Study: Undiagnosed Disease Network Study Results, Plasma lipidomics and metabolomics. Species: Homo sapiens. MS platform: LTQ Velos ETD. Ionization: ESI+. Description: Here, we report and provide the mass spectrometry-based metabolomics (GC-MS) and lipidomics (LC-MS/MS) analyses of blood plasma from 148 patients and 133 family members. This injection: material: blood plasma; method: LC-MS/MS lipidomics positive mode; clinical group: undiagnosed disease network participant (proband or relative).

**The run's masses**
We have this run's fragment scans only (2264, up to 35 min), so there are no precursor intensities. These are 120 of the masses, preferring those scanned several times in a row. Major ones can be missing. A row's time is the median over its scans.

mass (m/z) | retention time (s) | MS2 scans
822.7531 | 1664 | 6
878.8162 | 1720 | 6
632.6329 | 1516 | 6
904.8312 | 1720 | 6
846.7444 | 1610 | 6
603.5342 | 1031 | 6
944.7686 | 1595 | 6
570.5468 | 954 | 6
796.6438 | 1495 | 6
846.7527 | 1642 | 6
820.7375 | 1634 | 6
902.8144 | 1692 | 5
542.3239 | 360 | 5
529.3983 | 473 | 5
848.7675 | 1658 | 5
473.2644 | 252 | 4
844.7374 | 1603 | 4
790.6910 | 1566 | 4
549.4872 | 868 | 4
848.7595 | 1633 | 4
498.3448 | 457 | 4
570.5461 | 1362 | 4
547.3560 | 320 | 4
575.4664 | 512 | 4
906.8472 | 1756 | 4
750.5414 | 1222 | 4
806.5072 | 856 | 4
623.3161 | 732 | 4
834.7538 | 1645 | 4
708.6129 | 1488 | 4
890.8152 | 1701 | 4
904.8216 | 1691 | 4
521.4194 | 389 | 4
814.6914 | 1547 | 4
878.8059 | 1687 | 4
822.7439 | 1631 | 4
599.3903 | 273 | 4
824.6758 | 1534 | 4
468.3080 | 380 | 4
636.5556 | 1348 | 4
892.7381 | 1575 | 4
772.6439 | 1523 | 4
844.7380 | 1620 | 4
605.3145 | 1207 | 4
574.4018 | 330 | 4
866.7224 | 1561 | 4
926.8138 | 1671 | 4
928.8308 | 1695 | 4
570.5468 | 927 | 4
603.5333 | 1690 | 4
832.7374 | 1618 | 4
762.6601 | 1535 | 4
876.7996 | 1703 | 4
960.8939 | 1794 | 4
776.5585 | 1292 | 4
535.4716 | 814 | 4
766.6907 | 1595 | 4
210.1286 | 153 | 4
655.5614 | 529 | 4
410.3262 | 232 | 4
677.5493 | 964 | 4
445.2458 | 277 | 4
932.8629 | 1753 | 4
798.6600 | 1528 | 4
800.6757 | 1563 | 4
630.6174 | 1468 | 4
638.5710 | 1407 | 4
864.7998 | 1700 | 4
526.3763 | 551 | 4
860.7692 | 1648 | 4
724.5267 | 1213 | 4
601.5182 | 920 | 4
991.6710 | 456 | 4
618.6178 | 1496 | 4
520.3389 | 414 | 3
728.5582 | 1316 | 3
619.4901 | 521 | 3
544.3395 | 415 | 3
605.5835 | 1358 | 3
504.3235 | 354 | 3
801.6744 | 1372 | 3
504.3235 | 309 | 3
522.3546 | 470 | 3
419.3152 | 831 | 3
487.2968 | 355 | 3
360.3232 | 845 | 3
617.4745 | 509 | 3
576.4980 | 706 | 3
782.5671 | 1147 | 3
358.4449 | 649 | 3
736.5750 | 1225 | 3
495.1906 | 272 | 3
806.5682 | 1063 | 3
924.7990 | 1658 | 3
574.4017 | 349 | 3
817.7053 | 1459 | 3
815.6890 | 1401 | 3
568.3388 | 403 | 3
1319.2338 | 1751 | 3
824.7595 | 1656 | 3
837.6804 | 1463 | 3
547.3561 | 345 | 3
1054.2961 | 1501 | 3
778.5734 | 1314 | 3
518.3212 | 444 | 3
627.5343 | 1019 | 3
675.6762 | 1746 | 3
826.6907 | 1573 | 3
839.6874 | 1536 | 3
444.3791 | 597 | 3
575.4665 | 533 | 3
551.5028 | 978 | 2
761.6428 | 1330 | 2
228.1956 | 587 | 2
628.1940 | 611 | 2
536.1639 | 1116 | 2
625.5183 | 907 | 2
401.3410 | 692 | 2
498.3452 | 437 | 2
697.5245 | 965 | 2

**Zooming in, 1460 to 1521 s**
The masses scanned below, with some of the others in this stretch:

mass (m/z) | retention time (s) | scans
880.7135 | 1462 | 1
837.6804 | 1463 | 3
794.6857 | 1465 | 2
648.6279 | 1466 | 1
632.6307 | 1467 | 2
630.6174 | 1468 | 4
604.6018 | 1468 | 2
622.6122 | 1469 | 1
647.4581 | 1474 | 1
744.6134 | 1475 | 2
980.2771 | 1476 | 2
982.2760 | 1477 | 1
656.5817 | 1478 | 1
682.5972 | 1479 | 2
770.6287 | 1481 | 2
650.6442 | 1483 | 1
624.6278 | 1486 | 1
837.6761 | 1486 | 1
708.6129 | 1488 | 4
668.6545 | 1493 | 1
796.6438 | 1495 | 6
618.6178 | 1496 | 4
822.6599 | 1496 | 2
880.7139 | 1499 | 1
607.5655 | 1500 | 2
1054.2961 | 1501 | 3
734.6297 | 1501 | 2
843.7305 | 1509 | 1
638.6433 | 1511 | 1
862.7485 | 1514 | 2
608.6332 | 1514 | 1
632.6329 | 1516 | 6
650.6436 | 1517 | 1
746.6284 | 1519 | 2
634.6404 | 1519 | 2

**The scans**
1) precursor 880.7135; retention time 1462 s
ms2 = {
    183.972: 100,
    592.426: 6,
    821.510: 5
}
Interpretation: Best ion formula, uncertain: C52H99NO7P+. This scan alone may not settle the call. Some main peaks are unassigned, so the spectrum may be mixed.

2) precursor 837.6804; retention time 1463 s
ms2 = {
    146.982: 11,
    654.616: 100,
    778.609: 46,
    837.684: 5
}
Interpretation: Likely the lipid SM 42:1;O2 (C47H95N2O6P, [M+Na]+). Confidence 0.83.
Peak formulas, by exact mass: 146.982 C2H5NaO4P+; 654.616 C42H81NNaO2+; 778.609 C44H86NNaO6P+ (C3H9N lost); 837.684 C47H95N2NaO6P+ precursor

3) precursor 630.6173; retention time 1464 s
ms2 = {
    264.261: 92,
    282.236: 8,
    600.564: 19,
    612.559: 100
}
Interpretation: Best ion formula, uncertain: C42H80NO2+. Some main peaks are unassigned, so the spectrum may be mixed.

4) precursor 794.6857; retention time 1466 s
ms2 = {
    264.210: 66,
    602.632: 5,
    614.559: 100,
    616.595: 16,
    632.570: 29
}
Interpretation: Ion formula C48H92NO7+; adduct and structure open. This scan alone may not settle the call.

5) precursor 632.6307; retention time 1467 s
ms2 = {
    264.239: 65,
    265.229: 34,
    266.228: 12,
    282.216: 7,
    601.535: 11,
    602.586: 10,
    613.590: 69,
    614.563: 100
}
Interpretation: Ion formula C42H82NO2+; adduct and structure open. This scan alone may not settle the call. Some main peaks are unassigned, so the spectrum may be mixed.

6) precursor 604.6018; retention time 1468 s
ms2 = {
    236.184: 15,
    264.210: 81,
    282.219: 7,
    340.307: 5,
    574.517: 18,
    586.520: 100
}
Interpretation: Ion formula C40H78NO2+; adduct and structure open. This scan alone may not settle the call. Some main peaks are unassigned, so the spectrum may be mixed.

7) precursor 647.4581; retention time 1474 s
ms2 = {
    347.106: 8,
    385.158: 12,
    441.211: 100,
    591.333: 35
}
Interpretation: Ion formula C42H64O3P+; adduct and structure open. This scan alone may not settle the call. Some main peaks are unassigned, so the spectrum may be mixed.

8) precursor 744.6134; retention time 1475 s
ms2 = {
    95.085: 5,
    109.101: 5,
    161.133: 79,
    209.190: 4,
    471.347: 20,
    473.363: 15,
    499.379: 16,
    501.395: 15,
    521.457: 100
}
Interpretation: Best ion formula, uncertain: C46H82NO6+.
Peak formulas, by exact mass: 95.085 C7H11+; 109.101 C8H13+; 161.133 C12H17+; 209.190 C14H25O+; 471.347 C30H47O4+; 473.363 C30H49O4+; 499.379 C32H51O4+; 501.395 C32H53O4+; 521.457 C33H61O4+

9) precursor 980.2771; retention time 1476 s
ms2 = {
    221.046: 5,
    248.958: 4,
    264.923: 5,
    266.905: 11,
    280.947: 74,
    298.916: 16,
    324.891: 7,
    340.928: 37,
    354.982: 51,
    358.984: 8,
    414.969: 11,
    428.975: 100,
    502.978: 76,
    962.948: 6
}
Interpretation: Ion formula C45H51NNaO22+; adduct and structure open. This scan alone may not settle the call.

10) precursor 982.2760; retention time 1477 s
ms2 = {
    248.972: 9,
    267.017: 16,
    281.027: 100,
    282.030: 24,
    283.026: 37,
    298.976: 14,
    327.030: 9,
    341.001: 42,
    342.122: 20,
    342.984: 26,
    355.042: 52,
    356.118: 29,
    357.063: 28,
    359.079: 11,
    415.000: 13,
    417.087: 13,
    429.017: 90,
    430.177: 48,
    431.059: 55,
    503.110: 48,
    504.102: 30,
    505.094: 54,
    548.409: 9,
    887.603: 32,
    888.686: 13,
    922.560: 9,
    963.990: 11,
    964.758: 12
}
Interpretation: Reads as siloxane background ion. This scan alone may not settle the call. Confidence 0.93.

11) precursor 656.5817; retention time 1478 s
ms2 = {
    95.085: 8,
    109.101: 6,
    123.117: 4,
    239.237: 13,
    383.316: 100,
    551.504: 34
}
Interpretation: Ion C39H78NO6+, likely [M+NH4]+ of C39H74O6; structure open. Confidence 0.99. Class: Glycerolipids.
Peak formulas, by exact mass: 95.085 C7H11+; 109.101 C8H13+; 123.117 C9H15+; 239.237 C16H31O+; 383.316 C23H43O4+; 551.504 C35H67O4+

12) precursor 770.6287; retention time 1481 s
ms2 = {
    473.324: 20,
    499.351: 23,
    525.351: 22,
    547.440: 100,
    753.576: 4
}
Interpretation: Best ion formula, uncertain: C48H84NO6+. This scan alone may not settle the call.

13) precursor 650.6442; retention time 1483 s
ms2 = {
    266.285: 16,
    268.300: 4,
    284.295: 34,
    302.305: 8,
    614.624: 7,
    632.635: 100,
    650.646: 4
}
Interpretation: A weak lead: Cer 42:1;O2, C42H83NO3, [M+H]+. Confidence 0.67.
Peak formulas, by exact mass: 266.285 C18H36N+; 268.300 C18H38N+; 284.295 C18H38NO+; 302.305 C18H40NO2+; 614.624 C42H80NO+ (2 H2O lost); 632.635 C42H82NO2+ (H2O lost); 650.646 C42H84NO3+ precursor

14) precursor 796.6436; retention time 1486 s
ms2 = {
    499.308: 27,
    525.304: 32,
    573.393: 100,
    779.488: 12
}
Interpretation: Best ion formula, uncertain: C50H86NO6+. This scan alone may not settle the call. Some main peaks are unassigned, so the spectrum may be mixed.

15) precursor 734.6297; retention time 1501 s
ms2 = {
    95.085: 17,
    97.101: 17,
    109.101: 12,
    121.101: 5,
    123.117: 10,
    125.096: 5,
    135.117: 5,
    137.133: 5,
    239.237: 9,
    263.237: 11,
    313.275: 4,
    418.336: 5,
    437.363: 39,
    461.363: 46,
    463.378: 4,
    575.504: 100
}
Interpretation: Level 3: TG 42:3 | C45H80O6 | [M+NH4]+.
Peak formulas, by exact mass: 95.085 C7H11+; 97.101 C7H13+; 109.101 C8H13+; 121.101 C9H13+; 123.117 C9H15+; 125.096 C8H13O+; 135.117 C10H15+; 137.133 C10H17+; 239.237 C16H31O+; 263.237 C18H31O+; 313.275 C19H37O3+; 437.363 C27H49O4+; 461.363 C29H49O4+; 463.378 C29H51O4+; 575.504 C37H67O4+

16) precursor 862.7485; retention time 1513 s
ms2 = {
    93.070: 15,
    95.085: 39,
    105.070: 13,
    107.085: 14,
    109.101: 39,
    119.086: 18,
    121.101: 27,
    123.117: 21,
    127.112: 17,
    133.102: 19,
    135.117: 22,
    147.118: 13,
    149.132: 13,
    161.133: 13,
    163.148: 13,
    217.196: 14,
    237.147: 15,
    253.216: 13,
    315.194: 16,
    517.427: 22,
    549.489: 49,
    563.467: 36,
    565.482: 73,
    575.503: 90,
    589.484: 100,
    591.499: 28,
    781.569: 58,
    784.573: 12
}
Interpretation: Best ion formula, uncertain: C53H100NO7+. Confidence 0.80.
Peak formulas, by exact mass: 93.070 C7H9+; 95.085 C7H11+; 105.070 C8H9+; 107.085 C8H11+; 109.101 C8H13+; 119.086 C9H11+; 121.101 C9H13+; 123.117 C9H15+; 127.112 C8H15O+; 133.102 C10H13+; 135.117 C10H15+; 147.118 C11H15+; 149.132 C11H17+; 161.133 C12H17+; 163.148 C12H19+; 217.196 C16H25+; 253.216 C16H29O2+; 517.427 C33H57O4+; 549.489 C35H65O4+; 563.467 C35H63O5+; 565.482 C35H65O5+; 575.503 C37H67O4+; 589.484 C37H65O5+; 591.499 C37H67O5+

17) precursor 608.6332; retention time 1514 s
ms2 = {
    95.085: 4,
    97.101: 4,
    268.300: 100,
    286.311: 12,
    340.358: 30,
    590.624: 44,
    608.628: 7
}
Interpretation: Level 3: related to Cer 40:0;O2, with -O (-15.9949 Da). That gives C40H81NO2 ([M+H]+). Suggests one oxygen fewer (a deoxy form). Treat the relationship as a lead only.
Peak formulas, by exact mass: 95.085 C7H11+; 97.101 C7H13+; 268.300 C18H38N+; 286.311 C18H40NO+; 340.358 C22H46NO+; 590.624 C40H80NO+ (H2O lost); 608.628 C40H82NO2+ precursor

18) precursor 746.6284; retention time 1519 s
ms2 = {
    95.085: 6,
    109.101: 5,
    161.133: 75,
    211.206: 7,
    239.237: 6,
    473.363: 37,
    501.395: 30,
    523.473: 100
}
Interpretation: Ion C46H84NO6+, likely [M+NH4]+ of C46H80O6; structure open. Confidence 0.95.
Candidates for C46H80O6 [M+NH4]+, with the chance of each: CCCCCCCCCCCCCCCC(=O)OCC(COC(=O)CCCCCCCCCCCCC)OC(=O)C(C)c1ccc(CC(C)C)cc1 (in silico) 0.15; CCCCCCCCCCCCCCCC(=O)OCC(COC(=O)C(C)c1ccc(CC(C)C)cc1)OC(=O)CCCCCCCCCCCCC (in silico) 0.04; none of these 0.81
Peak formulas, by exact mass: 95.085 C7H11+; 109.101 C8H13+; 161.133 C12H17+; 211.206 C14H27O+; 239.237 C16H31O+; 473.363 C30H49O4+; 501.395 C32H53O4+; 523.473 C33H63O4+

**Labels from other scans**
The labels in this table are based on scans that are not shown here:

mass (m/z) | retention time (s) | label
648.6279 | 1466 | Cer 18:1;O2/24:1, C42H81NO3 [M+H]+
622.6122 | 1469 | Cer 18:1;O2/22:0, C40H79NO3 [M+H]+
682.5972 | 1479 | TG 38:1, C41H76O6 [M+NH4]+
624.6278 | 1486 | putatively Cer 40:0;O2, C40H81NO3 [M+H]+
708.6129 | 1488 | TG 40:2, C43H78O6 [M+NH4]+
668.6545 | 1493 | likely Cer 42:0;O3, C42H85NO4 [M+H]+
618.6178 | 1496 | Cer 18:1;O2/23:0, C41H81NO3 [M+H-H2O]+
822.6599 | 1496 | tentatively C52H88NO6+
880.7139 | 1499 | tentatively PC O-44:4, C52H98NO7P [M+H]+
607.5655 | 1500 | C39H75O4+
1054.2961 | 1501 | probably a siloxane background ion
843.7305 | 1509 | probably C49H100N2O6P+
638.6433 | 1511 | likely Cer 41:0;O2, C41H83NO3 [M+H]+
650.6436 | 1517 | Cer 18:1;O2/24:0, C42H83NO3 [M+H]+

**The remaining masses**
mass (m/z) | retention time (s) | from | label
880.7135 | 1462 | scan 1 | tentatively C52H99NO7P+ (the spectrum may be mixed)
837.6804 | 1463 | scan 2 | likely SM 42:1;O2, C47H95N2O6P [M+Na]+
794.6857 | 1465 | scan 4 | probably C48H92NO7+
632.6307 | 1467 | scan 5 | probably C42H82NO2+ (the spectrum may be mixed)
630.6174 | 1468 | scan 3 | tentatively C42H80NO2+ (the spectrum may be mixed)
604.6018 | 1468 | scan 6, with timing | probably [M+H-H2O]+ of the molecule that gives 622.6122 (Cer 18:1;O2/22:0)
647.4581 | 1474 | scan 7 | probably C42H64O3P+ (the spectrum may be mixed)
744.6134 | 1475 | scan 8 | tentatively C46H82NO6+
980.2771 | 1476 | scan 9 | probably C45H51NNaO22+
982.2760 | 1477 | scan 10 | probably a siloxane background ion
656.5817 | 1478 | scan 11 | probably C39H74O6 [M+NH4]+
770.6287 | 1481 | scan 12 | tentatively C48H84NO6+
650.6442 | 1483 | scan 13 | tentatively Cer 42:1;O2, C42H83NO3 [M+H]+
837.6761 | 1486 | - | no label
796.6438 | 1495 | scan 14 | tentatively C50H86NO6+ (the spectrum may be mixed)
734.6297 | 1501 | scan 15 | TG 42:3, C45H80O6 [M+NH4]+
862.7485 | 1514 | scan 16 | tentatively C53H100NO7+
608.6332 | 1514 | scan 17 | probably C40H81NO2 [M+H]+
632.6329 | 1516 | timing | probably [M+H-H2O]+ of the molecule that gives 650.6436 (Cer 18:1;O2/24:0)
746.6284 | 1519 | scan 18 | probably C46H80O6 [M+NH4]+
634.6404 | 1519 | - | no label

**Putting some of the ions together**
- At 1469 s, 2 masses probably come from one molecule, Cer 18:1;O2/22:0 (C40H79NO3): 622.6122 [M+H]+ and 604.6018 [M+H-H2O]+.
- At 1517 s, 2 masses probably come from one molecule, Cer 18:1;O2/24:0 (C42H83NO3): 650.6436 [M+H]+ and 632.6329 [M+H-H2O]+.